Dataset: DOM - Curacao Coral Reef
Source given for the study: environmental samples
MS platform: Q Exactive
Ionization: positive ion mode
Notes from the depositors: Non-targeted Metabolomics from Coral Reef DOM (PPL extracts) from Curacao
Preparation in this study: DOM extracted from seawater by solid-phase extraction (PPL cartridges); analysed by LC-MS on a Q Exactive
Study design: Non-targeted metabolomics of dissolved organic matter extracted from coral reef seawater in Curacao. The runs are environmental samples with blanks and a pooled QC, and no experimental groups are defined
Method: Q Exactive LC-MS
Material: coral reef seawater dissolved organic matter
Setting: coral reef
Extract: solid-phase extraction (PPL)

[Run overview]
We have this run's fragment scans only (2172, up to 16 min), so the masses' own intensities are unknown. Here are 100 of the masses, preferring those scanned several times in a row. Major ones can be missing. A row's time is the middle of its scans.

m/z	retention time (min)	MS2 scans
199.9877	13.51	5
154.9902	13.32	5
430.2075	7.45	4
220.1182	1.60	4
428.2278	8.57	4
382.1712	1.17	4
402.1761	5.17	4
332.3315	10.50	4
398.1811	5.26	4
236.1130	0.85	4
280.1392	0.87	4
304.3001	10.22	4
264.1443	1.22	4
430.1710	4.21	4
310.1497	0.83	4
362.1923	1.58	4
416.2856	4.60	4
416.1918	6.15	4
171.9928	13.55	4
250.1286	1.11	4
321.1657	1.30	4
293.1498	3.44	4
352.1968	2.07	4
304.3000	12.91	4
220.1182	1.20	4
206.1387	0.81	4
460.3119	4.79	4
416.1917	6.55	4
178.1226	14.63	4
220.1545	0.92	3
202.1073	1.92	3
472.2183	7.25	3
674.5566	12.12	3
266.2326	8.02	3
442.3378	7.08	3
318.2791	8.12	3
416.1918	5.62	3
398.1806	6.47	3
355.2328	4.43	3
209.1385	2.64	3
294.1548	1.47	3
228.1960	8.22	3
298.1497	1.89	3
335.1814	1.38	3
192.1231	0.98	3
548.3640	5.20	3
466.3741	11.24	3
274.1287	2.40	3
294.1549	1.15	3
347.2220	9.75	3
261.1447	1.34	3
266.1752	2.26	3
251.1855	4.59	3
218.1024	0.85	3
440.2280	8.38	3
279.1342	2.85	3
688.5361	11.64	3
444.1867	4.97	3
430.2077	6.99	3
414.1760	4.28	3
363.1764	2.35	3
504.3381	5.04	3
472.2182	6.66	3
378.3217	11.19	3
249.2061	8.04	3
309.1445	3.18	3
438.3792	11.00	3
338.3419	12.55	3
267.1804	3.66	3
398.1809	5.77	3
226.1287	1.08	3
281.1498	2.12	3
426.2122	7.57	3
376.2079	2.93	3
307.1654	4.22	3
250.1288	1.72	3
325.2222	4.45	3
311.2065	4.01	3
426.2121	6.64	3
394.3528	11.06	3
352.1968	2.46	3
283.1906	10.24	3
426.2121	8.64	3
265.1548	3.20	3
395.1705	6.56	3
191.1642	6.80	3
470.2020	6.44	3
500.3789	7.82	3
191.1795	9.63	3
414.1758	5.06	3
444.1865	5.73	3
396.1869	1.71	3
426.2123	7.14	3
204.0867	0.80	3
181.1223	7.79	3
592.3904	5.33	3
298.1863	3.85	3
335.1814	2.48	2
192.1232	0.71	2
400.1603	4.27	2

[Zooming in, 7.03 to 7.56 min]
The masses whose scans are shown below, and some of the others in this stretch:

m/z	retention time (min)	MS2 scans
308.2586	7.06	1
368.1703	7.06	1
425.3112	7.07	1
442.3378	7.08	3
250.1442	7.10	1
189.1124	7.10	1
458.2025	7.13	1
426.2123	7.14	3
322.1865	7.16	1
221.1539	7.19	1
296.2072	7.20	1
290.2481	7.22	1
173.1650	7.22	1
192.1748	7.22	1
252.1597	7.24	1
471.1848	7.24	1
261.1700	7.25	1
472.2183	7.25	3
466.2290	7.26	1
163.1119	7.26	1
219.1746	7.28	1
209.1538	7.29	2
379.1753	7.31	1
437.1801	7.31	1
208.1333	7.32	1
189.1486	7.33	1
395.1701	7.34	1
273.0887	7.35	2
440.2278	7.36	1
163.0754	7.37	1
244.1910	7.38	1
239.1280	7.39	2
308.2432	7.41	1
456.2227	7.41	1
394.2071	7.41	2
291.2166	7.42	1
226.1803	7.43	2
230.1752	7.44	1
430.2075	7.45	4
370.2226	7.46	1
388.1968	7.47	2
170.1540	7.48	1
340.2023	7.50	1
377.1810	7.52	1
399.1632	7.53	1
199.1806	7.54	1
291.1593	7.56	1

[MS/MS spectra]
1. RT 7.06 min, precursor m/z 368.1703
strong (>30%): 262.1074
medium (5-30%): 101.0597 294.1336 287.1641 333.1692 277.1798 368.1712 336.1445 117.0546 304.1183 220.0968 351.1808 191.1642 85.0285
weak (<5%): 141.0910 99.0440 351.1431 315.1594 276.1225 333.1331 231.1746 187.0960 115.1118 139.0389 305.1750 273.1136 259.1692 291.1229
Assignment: Best ion formula, uncertain: C18H26NO7+. Estimated probability 0.72.
Annotated peaks:
85.0285 = C4H5O2+
99.0440 = C5H7O2+
101.0597 = C5H9O2+
117.0546 = C5H9O3+
141.0910 = C8H13O2+
220.0968 = C12H14NO3+
262.1074 = C14H16NO4+
277.1798 = C17H25O3+ (CHNO4 lost)
294.1336 = C15H20NO5+ (C3H6O2 lost)
304.1183 = C16H18NO5+
336.1445 = C17H22NO6+ (CH4O lost)
368.1712 = C18H26NO7+ precursor

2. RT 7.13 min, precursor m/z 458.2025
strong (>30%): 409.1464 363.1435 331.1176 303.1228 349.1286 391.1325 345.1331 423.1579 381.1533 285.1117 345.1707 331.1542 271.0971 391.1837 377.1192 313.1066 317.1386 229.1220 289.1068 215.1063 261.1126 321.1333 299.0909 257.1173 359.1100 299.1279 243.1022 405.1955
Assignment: The ion is C21H32NO10+. Estimated probability 1.00.
Annotated peaks:
215.1063 = C14H15O2+
229.1220 = C15H17O2+
243.1022 = C15H15O3+
261.1126 = C15H17O4+
299.1279 = C18H19O4+
313.1066 = C18H17O5+
317.1386 = C18H21O5+
321.1333 = C17H21O6+
331.1176 = C18H19O6+
331.1542 = C19H23O5+
345.1331 = C19H21O6+
349.1286 = C18H21O7+
363.1435 = C19H23O7+
381.1533 = C19H25O8+ (C2H7NO2 lost)
391.1837 = C17H29NO9+•

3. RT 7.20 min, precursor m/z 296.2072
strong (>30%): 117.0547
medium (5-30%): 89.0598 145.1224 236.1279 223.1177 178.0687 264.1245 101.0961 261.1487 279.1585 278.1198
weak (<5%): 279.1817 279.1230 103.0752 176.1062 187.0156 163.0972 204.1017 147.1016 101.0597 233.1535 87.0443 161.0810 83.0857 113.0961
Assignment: Tentatively methyl 2-[2-[2-(2-butoxyethoxy)ethoxy]ethoxy]acetate, CCCCOCCOCCOCCOCC(=O)OC (C13H26O6, [M+NH4]+). Estimated probability 0.62.
Annotated peaks:
89.0598 = C4H9O2+
101.0961 = C6H13O+
117.0547 = C5H9O3+
145.1224 = C8H17O2+
223.1177 = C9H19O6+ (C4H11N lost)
Chance of each structure for C13H26O6 [M+NH4]+:
methyl 2-[2-[2-(2-butoxyethoxy)ethoxy]ethoxy]acetate, CCCCOCCOCCOCCOCC(=O)OC, p=0.62
something else, p=0.38

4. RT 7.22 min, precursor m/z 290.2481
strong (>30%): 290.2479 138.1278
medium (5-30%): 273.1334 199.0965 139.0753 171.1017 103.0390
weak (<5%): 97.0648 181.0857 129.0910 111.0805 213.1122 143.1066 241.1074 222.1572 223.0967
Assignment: Best ion formula, uncertain: C19H32NO+. Another ion of the same compound would help confirm this. Estimated probability 0.69.
Annotated peaks:
97.0648 = C6H9O+
111.0805 = C7H11O+
138.1278 = C9H16N+
290.2479 = C19H32NO+ precursor

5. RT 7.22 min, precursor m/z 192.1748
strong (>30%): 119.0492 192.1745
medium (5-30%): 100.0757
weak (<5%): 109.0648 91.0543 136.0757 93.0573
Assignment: Best ion formula, uncertain: C13H22N+.

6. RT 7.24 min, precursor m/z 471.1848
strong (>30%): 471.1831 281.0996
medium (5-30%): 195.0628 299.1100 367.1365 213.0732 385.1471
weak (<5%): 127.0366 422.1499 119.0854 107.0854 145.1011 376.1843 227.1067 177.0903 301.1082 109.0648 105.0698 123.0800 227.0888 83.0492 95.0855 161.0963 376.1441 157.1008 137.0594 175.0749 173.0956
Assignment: Likely CC(O)CC(=O)OC(C)CC(=O)OC(C)CC(=O)OC(C)CC(=O)OC(C)CC(=O)O (C20H32O11, [M+Na]+). Estimated probability 0.77. Likely class: Carboxylic acids and derivatives.
Annotated peaks:
195.0628 = C8H12NaO4+
213.0732 = C8H14NaO5+
281.0996 = C12H18NaO6+
299.1100 = C12H20NaO7+
367.1365 = C16H24NaO8+
385.1471 = C16H26NaO9+ (C4H6O2 lost)
471.1831 = C20H32NaO11+ precursor
Chance of each structure for C20H32O11 [M+Na]+:
CC(O)CC(=O)OC(C)CC(=O)OC(C)CC(=O)OC(C)CC(=O)OC(C)CC(=O)O, p=0.77
something else, p=0.23

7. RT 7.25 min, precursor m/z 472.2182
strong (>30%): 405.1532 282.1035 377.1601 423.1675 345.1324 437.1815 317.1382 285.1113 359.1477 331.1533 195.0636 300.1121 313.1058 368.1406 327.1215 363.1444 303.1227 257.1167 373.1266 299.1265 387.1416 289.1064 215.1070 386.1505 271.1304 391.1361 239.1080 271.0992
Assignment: The ion is C22H34NO10+. A better scan would help confirm this.

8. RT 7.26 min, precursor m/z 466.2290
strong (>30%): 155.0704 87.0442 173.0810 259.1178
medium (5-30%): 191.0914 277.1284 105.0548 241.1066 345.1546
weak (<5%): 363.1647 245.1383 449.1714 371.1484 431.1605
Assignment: Elutes with scan 6, and together they fit one molecule, C20H32O11, as [M+Na]+ there and [M+NH4]+ here. Likely CC(O)CC(=O)OC(C)CC(=O)OC(C)CC(=O)OC(C)CC(=O)OC(C)CC(=O)O (C20H32O11, [M+NH4]+). Estimated probability 0.73. Likely class: Carboxylic acids and derivatives.
Annotated peaks:
87.0442 = C4H7O2+
105.0548 = C4H9O3+
155.0704 = C8H11O3+
173.0810 = C8H13O4+
191.0914 = C8H15O5+
241.1066 = C12H17O5+
259.1178 = C12H19O6+
277.1284 = C12H21O7+
345.1546 = C16H25O8+
363.1647 = C16H27O9+
Chance of each structure for C20H32O11 [M+NH4]+:
CC(O)CC(=O)OC(C)CC(=O)OC(C)CC(=O)OC(C)CC(=O)OC(C)CC(=O)O, p=0.73
something else, p=0.27

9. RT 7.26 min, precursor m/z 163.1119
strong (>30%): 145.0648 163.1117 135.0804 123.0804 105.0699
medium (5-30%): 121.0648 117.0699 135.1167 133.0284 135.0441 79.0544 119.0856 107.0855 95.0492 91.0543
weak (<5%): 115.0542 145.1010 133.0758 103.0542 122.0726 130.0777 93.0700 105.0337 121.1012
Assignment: The ion is C11H15O+. Estimated probability 0.99.
Annotated peaks:
79.0544 = C6H7+ (C5H8O lost)
91.0543 = C7H7+ (C4H8O lost)
95.0492 = C6H7O+ (C5H8 lost)
103.0542 = C8H7+ (C3H8O lost)
105.0699 = C8H9+ (C3H6O lost)
107.0855 = C8H11+ (C3H4O lost)
115.0542 = C9H7+
117.0699 = C9H9+ (C2H6O lost)
119.0856 = C9H11+ (C2H4O lost)
121.0648 = C8H9O+ (C3H6 lost)
123.0804 = C8H11O+ (C3H4 lost)
135.0804 = C9H11O+ (C2H4 lost)
135.1167 = C10H15+ (CO lost)
145.1010 = C11H13+ (H2O lost)
163.1117 = C11H15O+ precursor

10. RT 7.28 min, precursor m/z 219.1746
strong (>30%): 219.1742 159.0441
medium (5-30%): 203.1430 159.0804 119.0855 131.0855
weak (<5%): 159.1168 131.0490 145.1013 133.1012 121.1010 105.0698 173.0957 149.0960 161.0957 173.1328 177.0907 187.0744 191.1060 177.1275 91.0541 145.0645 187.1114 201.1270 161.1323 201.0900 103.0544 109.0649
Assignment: The ion is C15H23O+.

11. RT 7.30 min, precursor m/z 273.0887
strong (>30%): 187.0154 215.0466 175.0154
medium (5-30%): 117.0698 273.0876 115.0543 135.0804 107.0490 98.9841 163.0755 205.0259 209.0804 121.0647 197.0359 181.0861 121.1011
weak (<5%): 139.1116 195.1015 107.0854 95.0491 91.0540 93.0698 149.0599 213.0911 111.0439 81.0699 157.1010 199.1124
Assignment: Best ion formula, uncertain: C14H18KO3+. Another ion of the same compound would help confirm this. Estimated probability 0.89.
Annotated peaks:
91.0540 = C7H7+
95.0491 = C6H7O+
98.9841 = C2H4KO2+
107.0490 = C7H7O+
107.0854 = C8H11+
115.0543 = C9H7+
117.0698 = C9H9+
121.0647 = C8H9O+
121.1011 = C9H13+
135.0804 = C9H11O+
139.1116 = C9H15O+
163.0755 = C10H11O2+
175.0154 = C8H8KO2+ (C6H10O lost)
181.0861 = C10H13O3+ (C4H5K lost)
187.0154 = C9H8KO2+ (C5H10O lost)
195.1015 = C11H15O3+ (C3H3K lost)
197.0359 = C11H10KO+ (C3H8O2 lost)
205.0259 = C9H10KO3+ (C5H8 lost)
215.0466 = C11H12KO2+ (C3H6O lost)
273.0876 = C14H18KO3+ precursor

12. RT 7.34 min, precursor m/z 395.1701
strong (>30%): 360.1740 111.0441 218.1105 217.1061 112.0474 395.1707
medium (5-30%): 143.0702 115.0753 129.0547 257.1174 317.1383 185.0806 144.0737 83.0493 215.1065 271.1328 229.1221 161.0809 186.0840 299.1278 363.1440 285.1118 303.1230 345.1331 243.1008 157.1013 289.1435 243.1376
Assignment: Ion C20H27O8+, likely [M+H]+ of C20H26O8; structure open. Estimated probability 0.72.
Annotated peaks:
83.0493 = C5H7O+
111.0441 = C6H7O2+
115.0753 = C6H11O2+
129.0547 = C6H9O3+
143.0702 = C7H11O3+
157.1013 = C12H13+
161.0809 = C7H13O4+
185.0806 = C9H13O4+
215.1065 = C14H15O2+
217.1061 = C10H17O5+
229.1221 = C15H17O2+
243.1008 = C15H15O3+
243.1376 = C16H19O2+
257.1174 = C16H17O3+
271.1328 = C17H19O3+
285.1118 = C17H17O4+
289.1435 = C17H21O4+
299.1278 = C18H19O4+
303.1230 = C17H19O5+ (C3H8O3 lost)
317.1383 = C18H21O5+ (C2H6O3 lost)
345.1331 = C19H21O6+
363.1440 = C19H23O7+ (CH4O lost)
395.1707 = C20H27O8+ precursor

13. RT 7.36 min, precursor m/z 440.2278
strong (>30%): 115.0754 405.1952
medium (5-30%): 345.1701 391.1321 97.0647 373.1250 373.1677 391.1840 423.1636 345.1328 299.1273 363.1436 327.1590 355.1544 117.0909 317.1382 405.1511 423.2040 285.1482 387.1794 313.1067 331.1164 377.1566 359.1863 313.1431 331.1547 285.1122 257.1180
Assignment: The ion is C22H34NO8+. A better scan would help confirm this.

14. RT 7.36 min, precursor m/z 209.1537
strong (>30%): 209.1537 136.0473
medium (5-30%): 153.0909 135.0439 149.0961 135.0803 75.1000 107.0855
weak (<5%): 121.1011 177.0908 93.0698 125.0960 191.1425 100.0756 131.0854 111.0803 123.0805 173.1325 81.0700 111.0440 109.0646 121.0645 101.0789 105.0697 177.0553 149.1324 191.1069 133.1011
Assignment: Ion C13H21O2+, likely [M+H]+ of C13H20O2; structure open.

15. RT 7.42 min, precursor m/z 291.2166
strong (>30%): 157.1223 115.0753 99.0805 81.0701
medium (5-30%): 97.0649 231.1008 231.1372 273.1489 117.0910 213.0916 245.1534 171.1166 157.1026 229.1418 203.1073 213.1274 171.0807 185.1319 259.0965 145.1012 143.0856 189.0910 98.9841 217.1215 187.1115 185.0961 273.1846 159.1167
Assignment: Best ion formula, uncertain: C15H31O5+. A better scan would help confirm this. Estimated probability 0.83.
Annotated peaks:
81.0701 = C6H9+
97.0649 = C6H9O+
99.0805 = C6H11O+
115.0753 = C6H11O2+
117.0910 = C6H13O2+
143.0856 = C11H11+
145.1012 = C11H13+
157.1223 = C9H17O2+
159.1167 = C12H15+

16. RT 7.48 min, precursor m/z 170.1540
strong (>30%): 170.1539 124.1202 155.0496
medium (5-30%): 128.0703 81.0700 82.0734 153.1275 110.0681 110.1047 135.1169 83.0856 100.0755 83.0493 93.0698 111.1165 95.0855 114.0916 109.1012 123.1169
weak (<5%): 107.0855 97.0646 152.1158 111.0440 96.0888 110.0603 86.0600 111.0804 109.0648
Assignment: Ion C10H20NO+, likely [M+H]+ of C10H19NO; structure open.

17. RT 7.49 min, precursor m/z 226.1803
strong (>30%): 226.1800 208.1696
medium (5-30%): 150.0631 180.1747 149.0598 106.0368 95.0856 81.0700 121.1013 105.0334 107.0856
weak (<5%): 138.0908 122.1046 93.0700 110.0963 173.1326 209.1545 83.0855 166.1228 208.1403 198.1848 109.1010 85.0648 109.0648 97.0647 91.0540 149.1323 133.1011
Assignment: The ion is C13H24NO2+. A better scan would help confirm this. Estimated probability 0.98.
Annotated peaks:
81.0700 = C6H9+
83.0855 = C6H11+
85.0648 = C5H9O+
91.0540 = C7H7+
93.0700 = C7H9+
95.0856 = C7H11+
97.0647 = C6H9O+
105.0334 = C7H5O+
107.0856 = C8H11+
109.0648 = C7H9O+
109.1010 = C8H13+
110.0963 = C7H12N+
121.1013 = C9H13+
138.0908 = C8H12NO+ (C5H12O lost)
166.1228 = C10H16NO+ (C3H8O lost)
173.1326 = C13H17+ (2 H2O + NH3 lost)
180.1747 = C12H22N+ (CH2O2 lost)
198.1848 = C12H24NO+ (CO lost)
208.1696 = C13H22NO+ (H2O lost)
209.1545 = C13H21O2+ (NH3 lost)
226.1800 = C13H24NO2+ precursor

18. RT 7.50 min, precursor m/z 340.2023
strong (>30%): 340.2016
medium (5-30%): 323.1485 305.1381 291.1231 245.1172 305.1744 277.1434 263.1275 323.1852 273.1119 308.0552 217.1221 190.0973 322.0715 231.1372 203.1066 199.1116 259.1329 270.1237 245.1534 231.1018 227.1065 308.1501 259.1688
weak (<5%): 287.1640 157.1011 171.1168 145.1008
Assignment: Small ions: 171.1168 C13H15+, 157.1011 C12H13+, 145.1008 C11H13+. No confident formula. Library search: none.

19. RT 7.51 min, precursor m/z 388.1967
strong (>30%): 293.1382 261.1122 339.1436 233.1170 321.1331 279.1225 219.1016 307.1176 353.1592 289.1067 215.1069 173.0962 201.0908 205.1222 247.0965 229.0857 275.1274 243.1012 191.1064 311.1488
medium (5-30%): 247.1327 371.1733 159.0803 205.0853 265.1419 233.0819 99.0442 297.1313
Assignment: Ion C18H30NO8+, likely [M+NH4]+ of C18H26O8; structure open. Estimated probability 0.99.
Annotated peaks:
99.0442 = C5H7O2+
159.0803 = C11H11O+
173.0962 = C12H13O+
191.1064 = C12H15O2+
201.0908 = C13H13O2+
205.0853 = C12H13O3+
205.1222 = C13H17O2+
243.1012 = C15H15O3+
247.1327 = C15H19O3+
261.1122 = C15H17O4+
275.1274 = C16H19O4+
279.1225 = C15H19O5+
289.1067 = C16H17O5+
293.1382 = C16H21O5+
307.1176 = C16H19O6+
311.1488 = C16H23O6+ (C2H7NO2 lost)
321.1331 = C17H21O6+
339.1436 = C17H23O7+
353.1592 = C18H25O7+ (H2O + NH3 lost)

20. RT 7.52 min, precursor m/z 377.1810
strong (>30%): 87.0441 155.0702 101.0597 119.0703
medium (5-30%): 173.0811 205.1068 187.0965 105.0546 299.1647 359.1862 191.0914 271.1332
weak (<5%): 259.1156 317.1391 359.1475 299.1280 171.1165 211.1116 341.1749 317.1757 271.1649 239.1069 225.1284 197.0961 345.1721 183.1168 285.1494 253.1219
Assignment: Ion C17H29O9+, likely [M+H]+ of C17H28O9; structure open. Estimated probability 0.99.
Annotated peaks:
87.0441 = C4H7O2+
101.0597 = C5H9O2+
105.0546 = C4H9O3+
119.0703 = C5H11O3+
155.0702 = C8H11O3+
171.1165 = C13H15+
173.0811 = C8H13O4+
187.0965 = C9H15O4+
191.0914 = C8H15O5+
205.1068 = C9H17O5+
211.1116 = C15H15O+

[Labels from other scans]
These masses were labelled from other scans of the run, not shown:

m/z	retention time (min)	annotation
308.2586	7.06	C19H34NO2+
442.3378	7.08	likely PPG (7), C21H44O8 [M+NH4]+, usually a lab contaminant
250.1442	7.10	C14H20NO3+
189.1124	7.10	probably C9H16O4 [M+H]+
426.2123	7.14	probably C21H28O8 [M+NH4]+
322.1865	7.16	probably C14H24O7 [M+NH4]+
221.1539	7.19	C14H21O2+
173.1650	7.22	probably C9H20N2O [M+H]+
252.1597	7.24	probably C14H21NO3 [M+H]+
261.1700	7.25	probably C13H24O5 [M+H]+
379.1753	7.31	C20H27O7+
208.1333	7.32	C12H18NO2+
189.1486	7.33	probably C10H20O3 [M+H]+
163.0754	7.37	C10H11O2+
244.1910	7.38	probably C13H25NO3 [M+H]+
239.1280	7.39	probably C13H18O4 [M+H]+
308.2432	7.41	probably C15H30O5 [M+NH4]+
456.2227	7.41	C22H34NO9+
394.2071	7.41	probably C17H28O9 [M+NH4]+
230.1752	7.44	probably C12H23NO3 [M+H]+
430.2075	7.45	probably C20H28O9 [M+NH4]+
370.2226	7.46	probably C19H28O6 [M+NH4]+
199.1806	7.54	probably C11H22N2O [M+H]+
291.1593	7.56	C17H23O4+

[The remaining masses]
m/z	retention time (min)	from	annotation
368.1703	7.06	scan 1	tentatively C18H26NO7+
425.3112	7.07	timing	probably [M+H]+ of the molecule that gives 442.3378 (likely PPG (7)), usually a lab contaminant
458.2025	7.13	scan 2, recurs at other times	C21H32NO10+ (perhaps background, or a peak's tail)
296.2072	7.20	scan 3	tentatively methyl 2-[2-[2-(2-butoxyethoxy)ethoxy]ethoxy]acetate, C13H26O6 [M+NH4]+, usually a lab contaminant
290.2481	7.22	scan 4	tentatively C19H32NO+
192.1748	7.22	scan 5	tentatively C13H22N+
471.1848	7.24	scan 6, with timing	probably [M+Na]+ of the molecule that gives 466.2290 (C20H32O11)
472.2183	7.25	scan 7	probably C22H34NO10+
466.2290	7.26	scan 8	likely CC(O)CC(=O)OC(C)CC(=O)OC(C)CC(=O)OC(C)CC(=O)OC(C)CC(=O)O, C20H32O11 [M+NH4]+
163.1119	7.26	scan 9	C11H15O+
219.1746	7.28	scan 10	probably C15H23O+
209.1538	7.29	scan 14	probably C13H20O2 [M+H]+
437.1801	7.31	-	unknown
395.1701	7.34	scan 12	probably C20H26O8 [M+H]+
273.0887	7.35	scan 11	tentatively C14H18KO3+
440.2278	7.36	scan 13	probably C22H34NO8+
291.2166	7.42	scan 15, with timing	probably [M+H]+ of the molecule that gives 308.2432 (C15H30O5)
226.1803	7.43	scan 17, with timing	probably [M+H-H2O]+ of the molecule that gives 244.1910 (C13H25NO3)
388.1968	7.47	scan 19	probably C18H26O8 [M+NH4]+
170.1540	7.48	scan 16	probably C10H19NO [M+H]+
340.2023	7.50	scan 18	unknown
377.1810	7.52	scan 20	probably C17H28O9 [M+H]+
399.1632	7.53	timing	probably [M+Na]+ of the molecule that gives 377.1810 (C17H28O9)

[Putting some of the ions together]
- At 7.08 min, 2 masses probably come from one molecule, likely PPG (7) (C21H44O8), usually a lab contaminant: 442.3378 [M+NH4]+ and 425.3112 [M+H]+.
- At 7.26 min, 2 masses probably come from one molecule, likely CC(O)CC(=O)OC(C)CC(=O)OC(C)CC(=O)OC(C)CC(=O)OC(C)CC(=O)O (C20H32O11): 466.2290 [M+NH4]+ and 471.1848 [M+Na]+.
- At 7.38 min, 2 masses probably come from one molecule, C13H25NO3: 244.1910 [M+H]+ and 226.1803 [M+H-H2O]+.
- At 7.41 min, 2 masses probably come from one molecule, C15H30O5: 308.2432 [M+NH4]+ and 291.2166 [M+H]+.
- At 7.52 min, 2 masses probably come from one molecule, C17H28O9: 377.1810 [M+H]+ and 399.1632 [M+Na]+.